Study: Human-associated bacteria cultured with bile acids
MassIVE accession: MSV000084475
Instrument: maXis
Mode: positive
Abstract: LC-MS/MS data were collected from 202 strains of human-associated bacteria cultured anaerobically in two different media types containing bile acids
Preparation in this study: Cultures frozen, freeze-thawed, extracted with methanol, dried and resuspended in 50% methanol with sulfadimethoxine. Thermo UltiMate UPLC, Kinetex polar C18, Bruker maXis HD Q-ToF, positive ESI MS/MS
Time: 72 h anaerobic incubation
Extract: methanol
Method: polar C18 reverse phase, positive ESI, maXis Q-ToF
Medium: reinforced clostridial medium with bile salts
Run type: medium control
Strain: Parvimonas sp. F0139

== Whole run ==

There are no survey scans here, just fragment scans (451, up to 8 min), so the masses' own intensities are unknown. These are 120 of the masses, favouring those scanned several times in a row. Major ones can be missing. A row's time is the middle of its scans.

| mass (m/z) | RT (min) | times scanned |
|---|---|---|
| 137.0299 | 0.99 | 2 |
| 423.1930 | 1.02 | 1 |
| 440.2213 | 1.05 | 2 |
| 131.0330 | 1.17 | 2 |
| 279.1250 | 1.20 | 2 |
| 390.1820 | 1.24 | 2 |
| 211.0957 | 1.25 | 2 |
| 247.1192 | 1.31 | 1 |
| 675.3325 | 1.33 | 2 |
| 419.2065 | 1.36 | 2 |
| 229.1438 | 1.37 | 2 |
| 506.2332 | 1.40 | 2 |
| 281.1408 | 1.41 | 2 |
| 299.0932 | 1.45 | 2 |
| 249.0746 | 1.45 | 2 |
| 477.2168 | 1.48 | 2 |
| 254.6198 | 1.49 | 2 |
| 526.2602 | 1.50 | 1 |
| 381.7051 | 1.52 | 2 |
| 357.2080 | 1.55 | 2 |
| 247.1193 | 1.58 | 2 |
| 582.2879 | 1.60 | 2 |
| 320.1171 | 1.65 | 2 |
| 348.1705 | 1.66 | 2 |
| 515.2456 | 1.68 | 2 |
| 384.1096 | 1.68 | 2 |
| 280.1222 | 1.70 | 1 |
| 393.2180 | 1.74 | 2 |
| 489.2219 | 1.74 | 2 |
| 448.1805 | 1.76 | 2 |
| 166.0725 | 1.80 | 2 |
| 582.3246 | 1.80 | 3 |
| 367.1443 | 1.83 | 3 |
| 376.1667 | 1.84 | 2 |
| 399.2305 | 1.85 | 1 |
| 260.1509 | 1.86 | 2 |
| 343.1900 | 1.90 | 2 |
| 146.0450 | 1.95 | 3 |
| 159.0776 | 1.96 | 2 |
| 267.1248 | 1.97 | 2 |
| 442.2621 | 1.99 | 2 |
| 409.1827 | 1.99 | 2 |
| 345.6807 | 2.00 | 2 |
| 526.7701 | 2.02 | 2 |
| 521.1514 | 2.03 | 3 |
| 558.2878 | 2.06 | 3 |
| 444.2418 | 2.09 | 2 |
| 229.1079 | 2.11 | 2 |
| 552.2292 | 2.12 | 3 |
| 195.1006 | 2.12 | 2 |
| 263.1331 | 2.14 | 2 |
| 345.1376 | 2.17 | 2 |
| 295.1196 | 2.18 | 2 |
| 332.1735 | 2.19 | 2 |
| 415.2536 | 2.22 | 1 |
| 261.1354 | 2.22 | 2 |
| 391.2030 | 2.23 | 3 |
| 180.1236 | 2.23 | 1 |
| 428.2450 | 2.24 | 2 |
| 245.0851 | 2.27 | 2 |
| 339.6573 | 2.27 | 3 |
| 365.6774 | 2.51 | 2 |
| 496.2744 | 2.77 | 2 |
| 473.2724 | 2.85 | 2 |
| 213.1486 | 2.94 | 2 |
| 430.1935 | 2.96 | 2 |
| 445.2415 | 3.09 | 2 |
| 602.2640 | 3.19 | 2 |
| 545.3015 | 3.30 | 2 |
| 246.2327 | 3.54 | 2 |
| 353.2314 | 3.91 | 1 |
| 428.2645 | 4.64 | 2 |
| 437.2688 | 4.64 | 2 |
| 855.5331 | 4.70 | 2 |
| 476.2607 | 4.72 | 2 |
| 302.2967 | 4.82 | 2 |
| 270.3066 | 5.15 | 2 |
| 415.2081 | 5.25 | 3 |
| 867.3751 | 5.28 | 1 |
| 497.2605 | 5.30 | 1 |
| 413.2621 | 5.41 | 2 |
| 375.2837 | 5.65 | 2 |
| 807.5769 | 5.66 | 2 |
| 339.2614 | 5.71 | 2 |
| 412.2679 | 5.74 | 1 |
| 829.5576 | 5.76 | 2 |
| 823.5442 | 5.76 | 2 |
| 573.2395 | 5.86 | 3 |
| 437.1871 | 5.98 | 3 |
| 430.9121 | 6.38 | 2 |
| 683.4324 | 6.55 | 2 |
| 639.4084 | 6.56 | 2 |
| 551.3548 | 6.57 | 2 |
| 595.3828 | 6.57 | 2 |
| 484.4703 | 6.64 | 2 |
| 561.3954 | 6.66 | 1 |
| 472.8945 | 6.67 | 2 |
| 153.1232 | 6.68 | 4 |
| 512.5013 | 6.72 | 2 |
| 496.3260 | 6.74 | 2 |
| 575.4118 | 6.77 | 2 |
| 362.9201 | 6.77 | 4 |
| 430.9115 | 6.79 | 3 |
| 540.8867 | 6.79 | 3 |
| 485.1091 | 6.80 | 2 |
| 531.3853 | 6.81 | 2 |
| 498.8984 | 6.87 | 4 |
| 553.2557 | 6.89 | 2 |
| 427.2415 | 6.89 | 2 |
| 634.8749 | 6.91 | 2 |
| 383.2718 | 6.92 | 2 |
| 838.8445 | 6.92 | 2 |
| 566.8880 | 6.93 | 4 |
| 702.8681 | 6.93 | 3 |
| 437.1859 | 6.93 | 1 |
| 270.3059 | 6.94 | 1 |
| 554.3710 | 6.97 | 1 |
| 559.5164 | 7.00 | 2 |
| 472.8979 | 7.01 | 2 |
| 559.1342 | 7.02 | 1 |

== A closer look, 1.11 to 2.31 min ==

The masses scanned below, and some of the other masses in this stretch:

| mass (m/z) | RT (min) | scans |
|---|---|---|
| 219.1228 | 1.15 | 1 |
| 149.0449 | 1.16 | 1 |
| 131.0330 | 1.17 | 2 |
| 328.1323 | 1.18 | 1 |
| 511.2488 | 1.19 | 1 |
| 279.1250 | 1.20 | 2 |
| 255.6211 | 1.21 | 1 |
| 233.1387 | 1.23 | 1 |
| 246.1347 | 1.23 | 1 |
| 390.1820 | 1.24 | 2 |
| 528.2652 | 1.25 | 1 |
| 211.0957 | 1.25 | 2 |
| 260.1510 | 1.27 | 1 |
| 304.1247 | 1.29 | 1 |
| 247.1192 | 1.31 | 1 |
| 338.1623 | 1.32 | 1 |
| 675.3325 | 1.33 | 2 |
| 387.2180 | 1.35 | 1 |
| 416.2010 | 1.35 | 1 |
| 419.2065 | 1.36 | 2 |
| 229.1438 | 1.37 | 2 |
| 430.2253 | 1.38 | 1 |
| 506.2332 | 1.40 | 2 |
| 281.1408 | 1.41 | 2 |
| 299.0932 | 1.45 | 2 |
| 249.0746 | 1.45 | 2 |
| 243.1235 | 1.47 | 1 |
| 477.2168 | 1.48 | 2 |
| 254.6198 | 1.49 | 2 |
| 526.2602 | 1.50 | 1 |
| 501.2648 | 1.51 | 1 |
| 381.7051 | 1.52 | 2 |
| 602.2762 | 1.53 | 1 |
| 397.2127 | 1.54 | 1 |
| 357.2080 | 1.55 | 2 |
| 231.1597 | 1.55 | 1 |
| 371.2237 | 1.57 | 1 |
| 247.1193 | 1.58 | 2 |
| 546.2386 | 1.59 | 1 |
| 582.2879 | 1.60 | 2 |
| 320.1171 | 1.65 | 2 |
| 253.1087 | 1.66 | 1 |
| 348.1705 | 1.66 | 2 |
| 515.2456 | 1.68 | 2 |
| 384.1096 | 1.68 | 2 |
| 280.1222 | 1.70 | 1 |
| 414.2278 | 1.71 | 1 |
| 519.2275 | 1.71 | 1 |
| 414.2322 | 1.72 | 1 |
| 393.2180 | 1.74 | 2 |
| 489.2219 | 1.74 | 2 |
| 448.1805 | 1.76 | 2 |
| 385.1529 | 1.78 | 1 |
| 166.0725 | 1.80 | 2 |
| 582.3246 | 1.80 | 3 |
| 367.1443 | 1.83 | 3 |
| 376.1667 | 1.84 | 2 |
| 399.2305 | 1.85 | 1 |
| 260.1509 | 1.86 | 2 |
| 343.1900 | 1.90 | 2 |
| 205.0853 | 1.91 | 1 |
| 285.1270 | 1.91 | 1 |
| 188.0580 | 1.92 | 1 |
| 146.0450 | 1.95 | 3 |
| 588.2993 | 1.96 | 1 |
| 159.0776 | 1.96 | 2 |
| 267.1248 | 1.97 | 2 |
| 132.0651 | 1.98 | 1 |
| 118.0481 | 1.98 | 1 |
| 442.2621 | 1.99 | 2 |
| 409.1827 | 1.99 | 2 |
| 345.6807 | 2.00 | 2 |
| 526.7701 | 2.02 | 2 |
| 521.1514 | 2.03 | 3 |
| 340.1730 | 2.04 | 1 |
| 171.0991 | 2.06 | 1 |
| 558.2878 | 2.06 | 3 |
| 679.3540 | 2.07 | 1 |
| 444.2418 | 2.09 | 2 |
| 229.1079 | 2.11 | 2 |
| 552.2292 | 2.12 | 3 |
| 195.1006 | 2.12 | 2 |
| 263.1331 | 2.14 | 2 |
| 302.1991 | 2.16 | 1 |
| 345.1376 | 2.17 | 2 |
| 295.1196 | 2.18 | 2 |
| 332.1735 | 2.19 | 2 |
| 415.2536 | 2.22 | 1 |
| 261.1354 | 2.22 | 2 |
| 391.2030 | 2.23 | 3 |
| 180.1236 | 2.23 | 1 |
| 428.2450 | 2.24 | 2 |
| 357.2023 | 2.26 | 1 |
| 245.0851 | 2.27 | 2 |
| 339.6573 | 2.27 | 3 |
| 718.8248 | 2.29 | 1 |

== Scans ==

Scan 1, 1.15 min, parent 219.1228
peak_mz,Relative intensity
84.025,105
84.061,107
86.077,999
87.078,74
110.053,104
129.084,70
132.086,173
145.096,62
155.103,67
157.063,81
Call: Ion formula probably C10H19O5+. This spectrum alone may not be enough to confirm it. Much of the strong signal is not assigned to this ion.

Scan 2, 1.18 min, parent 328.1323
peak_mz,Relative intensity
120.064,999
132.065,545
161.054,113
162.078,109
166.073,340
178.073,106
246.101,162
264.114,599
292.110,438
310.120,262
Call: Neutral losses: H2O to 310.120. Low-mass fragments fit 132.065 C5H10NO3+.

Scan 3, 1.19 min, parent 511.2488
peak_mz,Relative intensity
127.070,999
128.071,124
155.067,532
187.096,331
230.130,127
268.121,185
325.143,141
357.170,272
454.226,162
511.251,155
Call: Ion formula probably C22H35N6O8+. This scan alone may not settle the call.
Annotated peaks: 511.251: precursor | 187.096: C9H15O4+
Possible structures for C22H34N6O8 [M+H]+ (probability): 28% CC(NC(=O)C1CCCN1C(=O)CNC(=O)C1CC(O)CN1C(=O)C1CCCN1C(=O)CN)C(=O)O | 72% not listed

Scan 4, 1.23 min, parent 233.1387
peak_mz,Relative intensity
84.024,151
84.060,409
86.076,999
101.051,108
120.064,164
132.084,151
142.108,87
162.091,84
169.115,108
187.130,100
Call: Unknown.

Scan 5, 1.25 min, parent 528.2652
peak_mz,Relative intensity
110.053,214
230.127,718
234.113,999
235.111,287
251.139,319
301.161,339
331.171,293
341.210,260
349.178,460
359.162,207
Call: C23H38N5O9+; most likely C23H37N5O9 as [M+H]+. No structure assigned. This scan alone may not settle the call.
Annotated peaks: 349.178: C21H23N3O2+• | 331.171: C11H27N2O9+ | 301.161: C10H25N2O8+ | 251.139: C13H19N2O3+ | 235.111: C17H15O+ | 234.113: C13H16NO3+ | 230.127: C13H16N3O+
Possible structures for C23H37N5O9 [M+H]+ (probability): 12% CC(C)CC(NCC(=O)C(O)C(O)C(O)CO)C(=O)NC(Cc1cnc[nH]1)C(=O)N1CCCC1C(=O)O (in silico) | 88% not listed

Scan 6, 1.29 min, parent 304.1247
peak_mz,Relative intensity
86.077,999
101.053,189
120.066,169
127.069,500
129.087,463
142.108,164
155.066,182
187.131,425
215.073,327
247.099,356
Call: Low-mass fragments fit 142.108 C5H12N5+, 120.066 C4H10NO3+.

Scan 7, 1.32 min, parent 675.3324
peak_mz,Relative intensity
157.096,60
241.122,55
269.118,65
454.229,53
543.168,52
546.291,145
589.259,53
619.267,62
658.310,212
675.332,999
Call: C27H47N8O12+; most likely C27H46N8O12 as [M+H]+. No structure assigned. This scan alone may not settle the call.
Annotated peaks: 675.332: precursor | 619.267: C23H39N8O12+ loss of C4H8 | 269.118: C17H17O3+ | 241.122: C16H17O2+
Possible structures for C27H46N8O12 [M+H]+ (probability): 12% CC(C)CC(NC(=O)C(CCC(=O)O)NC(=O)C(N)CCCN=C(N)N)C(=O)NC(CCC(=O)O)C(=O)NC(CCC(=O)O)C(=O)O | 3% CCC(C)C(NC(=O)C(CCC(=O)O)NC(=O)C(N)CCCNC(=N)N)C(=O)NC(CCC(=O)O)C(=O)NC(CCC(=O)O)C(=O)O (in silico) | 85% not listed

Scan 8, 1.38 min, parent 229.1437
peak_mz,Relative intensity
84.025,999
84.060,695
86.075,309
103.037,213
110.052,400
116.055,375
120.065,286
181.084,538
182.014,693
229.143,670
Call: Unknown.

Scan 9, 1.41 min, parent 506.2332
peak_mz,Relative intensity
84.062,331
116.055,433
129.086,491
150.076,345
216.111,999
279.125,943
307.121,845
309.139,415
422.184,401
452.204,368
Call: Ion formula probably C21H36N3O11+. This scan alone may not settle the call.
Annotated peaks: 452.204: C21H30N3O8+ loss of 3 H2O | 279.125: C18H17NO2+• | 150.076: C5H12NO4+

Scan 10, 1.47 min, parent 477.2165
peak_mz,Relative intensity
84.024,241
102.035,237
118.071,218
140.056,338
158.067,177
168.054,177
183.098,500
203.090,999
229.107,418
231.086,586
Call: Ion formula probably C19H33N4O10+. This scan alone may not settle the call.
Annotated peaks: 183.098: C5H15N2O5+ | 168.054: C7H8N2O3+•

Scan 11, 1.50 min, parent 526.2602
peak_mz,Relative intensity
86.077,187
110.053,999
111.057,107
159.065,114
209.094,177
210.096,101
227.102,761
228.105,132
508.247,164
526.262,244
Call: Ion formula probably C22H36N7O8+. This scan alone may not settle the call.

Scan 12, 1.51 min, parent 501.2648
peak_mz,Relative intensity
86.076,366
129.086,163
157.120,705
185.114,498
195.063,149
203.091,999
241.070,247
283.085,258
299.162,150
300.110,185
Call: Ion formula probably C21H37N6O8+. This scan alone may not settle the call.
Annotated peaks: 241.070: C11H13O6+ | 203.091: C9H15O5+ | 195.063: C6H7N6O2+ | 185.114: C6H13N6O+

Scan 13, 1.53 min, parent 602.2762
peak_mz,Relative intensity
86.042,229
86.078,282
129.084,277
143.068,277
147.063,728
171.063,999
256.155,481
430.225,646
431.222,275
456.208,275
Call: C24H40N7O11+; most likely C24H39N7O11 as [M+H]+. No structure assigned. This scan alone may not settle the call.
Annotated peaks: 430.225: C13H32N7O9+

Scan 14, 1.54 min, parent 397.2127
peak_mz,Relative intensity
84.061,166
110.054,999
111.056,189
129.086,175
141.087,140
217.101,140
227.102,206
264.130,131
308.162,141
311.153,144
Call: Unknown.

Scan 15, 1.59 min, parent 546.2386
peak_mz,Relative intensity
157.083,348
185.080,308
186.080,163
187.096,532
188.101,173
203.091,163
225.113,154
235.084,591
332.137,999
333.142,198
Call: Ion formula probably C22H36N5O11+. This scan alone may not settle the call.
Annotated peaks: 332.137: C17H20N2O5+• | 203.091: C9H15O5+ | 187.096: C9H15O4+

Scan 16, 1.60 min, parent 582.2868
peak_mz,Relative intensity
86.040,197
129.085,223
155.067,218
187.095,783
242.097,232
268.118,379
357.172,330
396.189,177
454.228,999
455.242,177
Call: Ion formula probably C25H40N7O9+. This scan alone may not settle the call.
Annotated peaks: 455.242: C23H31N6O4+ | 454.228: C20H32N5O7+ | 396.189: C17H26N5O6+ | 155.067: C3H11N2O5+

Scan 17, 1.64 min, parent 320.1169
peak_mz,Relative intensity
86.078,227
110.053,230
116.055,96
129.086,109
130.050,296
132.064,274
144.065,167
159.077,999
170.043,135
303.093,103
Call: Low-mass fragments fit 144.065 C6H10NO3+, 130.050 C5H8NO3+.

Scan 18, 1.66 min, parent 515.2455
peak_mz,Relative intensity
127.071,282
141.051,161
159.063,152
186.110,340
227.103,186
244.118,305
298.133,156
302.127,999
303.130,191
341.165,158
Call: C21H35N6O9+; most likely C21H34N6O9 as [M+H]+. No structure assigned. This scan alone may not settle the call.
Annotated peaks: 341.165: C11H25N4O8+ | 302.127: C16H18N2O4+•
Possible structures for C21H34N6O9 [M+H]+ (probability): 11% CC(C)C(NC(=O)C(N)CC(N)=O)C(=O)N1CCCC1C(=O)NCC(=O)NC(CCC(=O)O)C(=O)O (in silico) | 89% not listed

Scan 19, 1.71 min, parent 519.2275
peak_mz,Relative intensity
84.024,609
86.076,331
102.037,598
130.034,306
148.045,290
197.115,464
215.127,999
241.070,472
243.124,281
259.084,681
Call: C21H35N4O11+; most likely C21H34N4O11 as [M+H]+. No structure assigned. This scan alone may not settle the call.
Annotated peaks: 259.084: C12H11N4O3+ | 241.070: C11H13O6+ | 215.127: C11H19O4+ | 197.115: C9H15N3O2+•

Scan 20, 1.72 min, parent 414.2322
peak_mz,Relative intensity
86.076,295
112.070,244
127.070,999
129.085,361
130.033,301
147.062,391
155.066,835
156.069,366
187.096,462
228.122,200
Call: Ion formula probably C18H32N5O6+. This scan alone may not settle the call.

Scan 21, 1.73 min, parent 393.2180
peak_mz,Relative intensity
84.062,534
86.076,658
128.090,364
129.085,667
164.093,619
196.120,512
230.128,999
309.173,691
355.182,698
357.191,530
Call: Unassigned.

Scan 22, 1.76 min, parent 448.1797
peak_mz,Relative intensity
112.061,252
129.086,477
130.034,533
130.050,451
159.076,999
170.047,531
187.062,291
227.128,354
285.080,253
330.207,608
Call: Ion formula probably C20H26N5O7+. This scan alone may not settle the call.
Annotated peaks: 159.076: C6H11N2O3+ | 130.050: C5H8NO3+
Possible structures for C20H25N5O7 [M+H]+ (probability): 13% NC(=O)CCC(NC(=O)C(CC(=O)O)NC(=O)C(N)Cc1c[nH]c2ccccc12)C(=O)O | 10% NC(=O)CC(NC(=O)C(CCC(=O)O)NC(=O)C(N)Cc1c[nH]c2ccccc12)C(=O)O | 77% not listed

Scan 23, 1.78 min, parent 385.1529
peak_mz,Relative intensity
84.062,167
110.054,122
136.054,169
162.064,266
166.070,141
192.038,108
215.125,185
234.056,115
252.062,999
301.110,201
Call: Ion formula probably C22H22N2NaO3+.
Annotated peaks: 301.110: C20H15NO2+• | 252.062: C13H11NNaO3+ | 234.056: C15H8NO2+

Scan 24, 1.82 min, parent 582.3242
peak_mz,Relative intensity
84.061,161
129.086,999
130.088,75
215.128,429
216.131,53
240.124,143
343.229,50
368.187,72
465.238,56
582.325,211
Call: The ion is C26H44N7O8+. This scan alone may not settle the call.

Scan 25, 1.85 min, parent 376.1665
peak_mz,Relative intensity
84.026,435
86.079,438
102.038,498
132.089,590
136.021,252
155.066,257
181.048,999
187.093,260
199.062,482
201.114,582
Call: Ion formula probably C19H23FN3O4+. This scan alone may not settle the call.

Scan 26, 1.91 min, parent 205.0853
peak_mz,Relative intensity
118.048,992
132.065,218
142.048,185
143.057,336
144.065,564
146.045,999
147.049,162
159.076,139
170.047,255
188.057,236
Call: Unassigned.

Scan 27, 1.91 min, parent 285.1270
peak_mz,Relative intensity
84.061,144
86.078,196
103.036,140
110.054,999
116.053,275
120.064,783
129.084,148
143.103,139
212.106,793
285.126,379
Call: No confident match or formula.

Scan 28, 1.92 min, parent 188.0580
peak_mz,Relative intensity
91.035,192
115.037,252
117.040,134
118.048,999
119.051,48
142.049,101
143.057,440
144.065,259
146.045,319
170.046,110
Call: Neutral losses: H2O to 170.046.

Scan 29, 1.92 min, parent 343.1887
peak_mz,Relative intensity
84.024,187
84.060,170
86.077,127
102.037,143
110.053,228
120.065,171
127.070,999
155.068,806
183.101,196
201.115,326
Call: Low-mass fragments fit 120.065 C4H10NO3+.

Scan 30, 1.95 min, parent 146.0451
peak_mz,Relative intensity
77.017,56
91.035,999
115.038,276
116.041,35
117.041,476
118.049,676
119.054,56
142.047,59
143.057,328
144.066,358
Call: Low-mass fragments fit 115.038 C5H7O3+.

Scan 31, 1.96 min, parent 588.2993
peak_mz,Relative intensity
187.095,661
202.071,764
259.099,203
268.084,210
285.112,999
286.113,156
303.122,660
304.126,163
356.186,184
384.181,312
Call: C24H42N7O10+; most likely C24H41N7O10 as [M+H]+. No structure assigned. Likely class: Carboxylic acids and derivatives. This scan alone may not settle the call.
Annotated peaks: 268.084: C13H10N5O2+ | 202.071: C8H12NO5+

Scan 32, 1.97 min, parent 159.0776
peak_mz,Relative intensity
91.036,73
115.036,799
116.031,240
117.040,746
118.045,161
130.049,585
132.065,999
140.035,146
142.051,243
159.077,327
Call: Neutral losses: NH3 to 142.051. Low-mass fragments fit 142.051 C6H8NO3+, 132.065 C5H10NO3+.

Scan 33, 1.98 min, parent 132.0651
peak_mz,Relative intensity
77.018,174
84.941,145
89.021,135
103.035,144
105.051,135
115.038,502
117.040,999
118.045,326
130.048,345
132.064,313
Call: Neutral losses: NH3 to 115.038. Low-mass fragments fit 115.038 C5H7O3+.

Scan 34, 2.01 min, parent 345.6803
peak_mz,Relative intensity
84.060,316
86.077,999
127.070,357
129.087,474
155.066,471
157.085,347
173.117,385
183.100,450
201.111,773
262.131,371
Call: Unknown.

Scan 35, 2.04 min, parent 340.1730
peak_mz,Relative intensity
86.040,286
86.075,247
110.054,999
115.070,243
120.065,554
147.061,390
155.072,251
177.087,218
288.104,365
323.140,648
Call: Low-mass fragments fit 120.065 C4H10NO3+.

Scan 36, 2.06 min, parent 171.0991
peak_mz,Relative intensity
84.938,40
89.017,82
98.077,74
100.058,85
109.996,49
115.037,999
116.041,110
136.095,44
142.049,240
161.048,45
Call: C7H16NaO3+; most likely C7H16O3 as [M+Na]+. No structure assigned.
Annotated peaks: 115.037: C3H8NaO3+ loss of C4H8
Possible structures for C7H16O3 [M+Na]+ (probability): 29% 3-[(2-methylpropan-2-yl)oxy]propane-1,2-diol, CC(C)(C)OCC(O)CO | 6% 2-[(2-methylpropan-2-yl)oxy]propane-1,3-diol, CC(C)(C)OC(CO)CO | 65% not listed

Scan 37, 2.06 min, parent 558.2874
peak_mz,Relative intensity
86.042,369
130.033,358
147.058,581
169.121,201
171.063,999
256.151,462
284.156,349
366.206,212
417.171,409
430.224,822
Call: C23H40N7O9+; most likely C23H39N7O9 as [M+H]+. No structure assigned. Likely class: Carboxylic acids and derivatives. This scan alone may not settle the call.
Annotated peaks: 430.224: C13H32N7O9+ | 417.171: C15H25N6O8+ | 366.206: C21H26N4O2+• | 284.156: C8H22N5O6+

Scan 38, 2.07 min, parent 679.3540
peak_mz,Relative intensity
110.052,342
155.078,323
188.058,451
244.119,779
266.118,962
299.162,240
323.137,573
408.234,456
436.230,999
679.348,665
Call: Ion formula probably C29H47N10O9+. This scan alone may not settle the call.
Annotated peaks: 679.348: precursor | 266.118: C17H16NO2+ | 188.058: C10H8N2O2+•
Possible structures for C29H46N10O9 [M+H]+ (probability): 25% CC(C)CC(NC(=O)CNC(=O)C(CCC(N)=O)NC(=O)C(N)Cc1cnc[nH]1)C(=O)N1CCCC1C(=O)NC(CCC(N)=O)C(=O)O | 4% CC(NC(=O)C(NC(=O)C(Cc1cnc[nH]1)NC(=O)C(N)CCC(N)=O)C(C)C)C(=O)N1CCCC1C(=O)NC(CCC(N)=O)C(=O)O (in silico) | 71% not listed

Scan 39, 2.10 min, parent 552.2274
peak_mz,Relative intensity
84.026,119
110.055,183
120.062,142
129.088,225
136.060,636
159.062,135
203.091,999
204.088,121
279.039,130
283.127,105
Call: C24H34N5O10+; most likely C24H33N5O10 as [M+H]+. No structure assigned. This scan alone may not settle the call.
Annotated peaks: 204.088: C9H10N5O+ | 203.091: C9H15O5+ | 136.060: C4H10NO4+
Possible structures for C24H33N5O10 [M+H]+ (probability): 39% CC(NC(=O)C(N)CC(=O)O)C(=O)NC(Cc1ccc(O)cc1)C(=O)N1CCCC1C(=O)NC(CO)C(=O)O | 61% not listed

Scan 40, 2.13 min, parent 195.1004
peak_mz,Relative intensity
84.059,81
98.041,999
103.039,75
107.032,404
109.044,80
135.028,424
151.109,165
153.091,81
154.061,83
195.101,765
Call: Ion formula probably C11H15O3+. This scan alone may not settle the call. Much of the strong signal is not assigned to this ion.

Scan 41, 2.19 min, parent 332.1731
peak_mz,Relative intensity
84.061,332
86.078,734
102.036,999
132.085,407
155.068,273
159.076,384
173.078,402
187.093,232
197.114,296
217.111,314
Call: Low-mass fragments fit 159.076 C6H11N2O3+.

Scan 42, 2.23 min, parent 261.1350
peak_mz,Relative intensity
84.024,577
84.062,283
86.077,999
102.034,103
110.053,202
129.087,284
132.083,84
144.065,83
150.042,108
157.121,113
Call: Low-mass fragments fit 102.034 C7H4N+.

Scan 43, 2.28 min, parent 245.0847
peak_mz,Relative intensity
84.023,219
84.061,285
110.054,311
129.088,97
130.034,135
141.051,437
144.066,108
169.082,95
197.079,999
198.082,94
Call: No confident match or formula.

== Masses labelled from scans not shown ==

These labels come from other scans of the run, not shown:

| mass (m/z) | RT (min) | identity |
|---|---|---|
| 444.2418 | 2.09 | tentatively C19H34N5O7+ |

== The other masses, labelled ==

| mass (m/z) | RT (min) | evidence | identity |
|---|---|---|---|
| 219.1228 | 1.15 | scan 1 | tentatively C10H19O5+ (the spectrum may be mixed) |
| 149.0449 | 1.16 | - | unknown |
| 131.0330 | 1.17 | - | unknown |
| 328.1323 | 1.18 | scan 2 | unknown |
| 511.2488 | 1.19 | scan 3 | tentatively C22H35N6O8+ |
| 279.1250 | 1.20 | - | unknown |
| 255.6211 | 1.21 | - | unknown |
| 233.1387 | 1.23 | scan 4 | unknown |
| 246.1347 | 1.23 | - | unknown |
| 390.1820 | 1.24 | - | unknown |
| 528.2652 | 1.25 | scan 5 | probably C23H37N5O9 [M+H]+ |
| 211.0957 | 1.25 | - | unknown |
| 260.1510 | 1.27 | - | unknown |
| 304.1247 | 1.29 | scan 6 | unknown |
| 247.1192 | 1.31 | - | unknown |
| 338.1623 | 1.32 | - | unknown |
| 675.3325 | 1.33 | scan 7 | probably C27H46N8O12 [M+H]+ |
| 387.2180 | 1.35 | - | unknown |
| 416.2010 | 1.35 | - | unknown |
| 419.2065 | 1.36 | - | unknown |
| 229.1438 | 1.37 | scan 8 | unknown |
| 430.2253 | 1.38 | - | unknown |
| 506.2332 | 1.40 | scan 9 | tentatively C21H36N3O11+ |
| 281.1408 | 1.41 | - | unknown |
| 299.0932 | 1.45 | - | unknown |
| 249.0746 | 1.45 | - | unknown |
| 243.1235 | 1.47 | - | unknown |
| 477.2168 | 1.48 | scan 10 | tentatively C19H33N4O10+ |
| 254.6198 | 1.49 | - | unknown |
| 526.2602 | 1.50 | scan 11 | tentatively C22H36N7O8+ |
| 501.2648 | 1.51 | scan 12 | tentatively C21H37N6O8+ |
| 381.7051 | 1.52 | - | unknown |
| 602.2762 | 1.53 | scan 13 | probably C24H39N7O11 [M+H]+ |
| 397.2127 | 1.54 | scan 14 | unknown |
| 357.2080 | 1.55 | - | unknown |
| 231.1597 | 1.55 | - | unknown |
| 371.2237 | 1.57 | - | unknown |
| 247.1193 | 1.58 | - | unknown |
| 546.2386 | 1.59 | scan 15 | tentatively C22H36N5O11+ |
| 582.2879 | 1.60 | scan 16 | tentatively C25H40N7O9+ |
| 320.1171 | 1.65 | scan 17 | unknown |
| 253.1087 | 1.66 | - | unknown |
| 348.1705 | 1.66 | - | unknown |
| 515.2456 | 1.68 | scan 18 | probably C21H34N6O9 [M+H]+ |
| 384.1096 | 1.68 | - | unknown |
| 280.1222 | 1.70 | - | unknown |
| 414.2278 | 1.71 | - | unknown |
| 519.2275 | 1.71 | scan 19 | probably C21H34N4O11 [M+H]+ |
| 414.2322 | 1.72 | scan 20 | tentatively C18H32N5O6+ |
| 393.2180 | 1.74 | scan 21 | unknown |
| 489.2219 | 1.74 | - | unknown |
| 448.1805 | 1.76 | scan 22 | tentatively C20H26N5O7+ |
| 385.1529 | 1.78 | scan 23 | tentatively C22H22N2NaO3+ |
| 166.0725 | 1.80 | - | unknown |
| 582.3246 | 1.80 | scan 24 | probably C26H44N7O8+ |
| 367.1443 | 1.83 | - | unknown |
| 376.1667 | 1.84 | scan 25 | tentatively C19H23FN3O4+ |
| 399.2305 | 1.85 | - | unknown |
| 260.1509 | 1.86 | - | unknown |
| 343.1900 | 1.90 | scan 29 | unknown |
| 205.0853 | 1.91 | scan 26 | unknown |
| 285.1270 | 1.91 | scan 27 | unknown |
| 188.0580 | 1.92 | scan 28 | unknown |
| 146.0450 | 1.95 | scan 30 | unknown |
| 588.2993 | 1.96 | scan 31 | probably C24H41N7O10 [M+H]+ |
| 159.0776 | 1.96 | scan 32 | unknown |
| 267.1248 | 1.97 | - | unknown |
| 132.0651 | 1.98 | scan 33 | unknown |
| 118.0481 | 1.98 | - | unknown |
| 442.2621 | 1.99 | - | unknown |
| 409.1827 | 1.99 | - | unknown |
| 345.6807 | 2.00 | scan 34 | unknown |
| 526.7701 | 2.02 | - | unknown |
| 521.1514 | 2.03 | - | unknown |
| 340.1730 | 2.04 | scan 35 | unknown |
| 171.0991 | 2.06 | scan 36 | probably C7H16O3 [M+Na]+ |
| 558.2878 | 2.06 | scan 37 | probably C23H39N7O9 [M+H]+ |
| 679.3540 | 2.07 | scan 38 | tentatively C29H47N10O9+ |
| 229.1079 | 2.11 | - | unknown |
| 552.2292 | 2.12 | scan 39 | probably C24H33N5O10 [M+H]+ |
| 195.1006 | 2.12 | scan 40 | tentatively C11H15O3+ (the spectrum may be mixed) |
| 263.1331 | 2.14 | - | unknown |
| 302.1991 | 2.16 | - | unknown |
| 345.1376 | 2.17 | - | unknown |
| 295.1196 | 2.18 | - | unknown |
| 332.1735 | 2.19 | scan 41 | unknown |
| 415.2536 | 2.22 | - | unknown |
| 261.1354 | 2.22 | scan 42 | unknown |
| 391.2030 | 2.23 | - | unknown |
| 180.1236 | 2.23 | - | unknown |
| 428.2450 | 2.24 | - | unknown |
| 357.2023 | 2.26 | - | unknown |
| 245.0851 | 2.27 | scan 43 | unknown |
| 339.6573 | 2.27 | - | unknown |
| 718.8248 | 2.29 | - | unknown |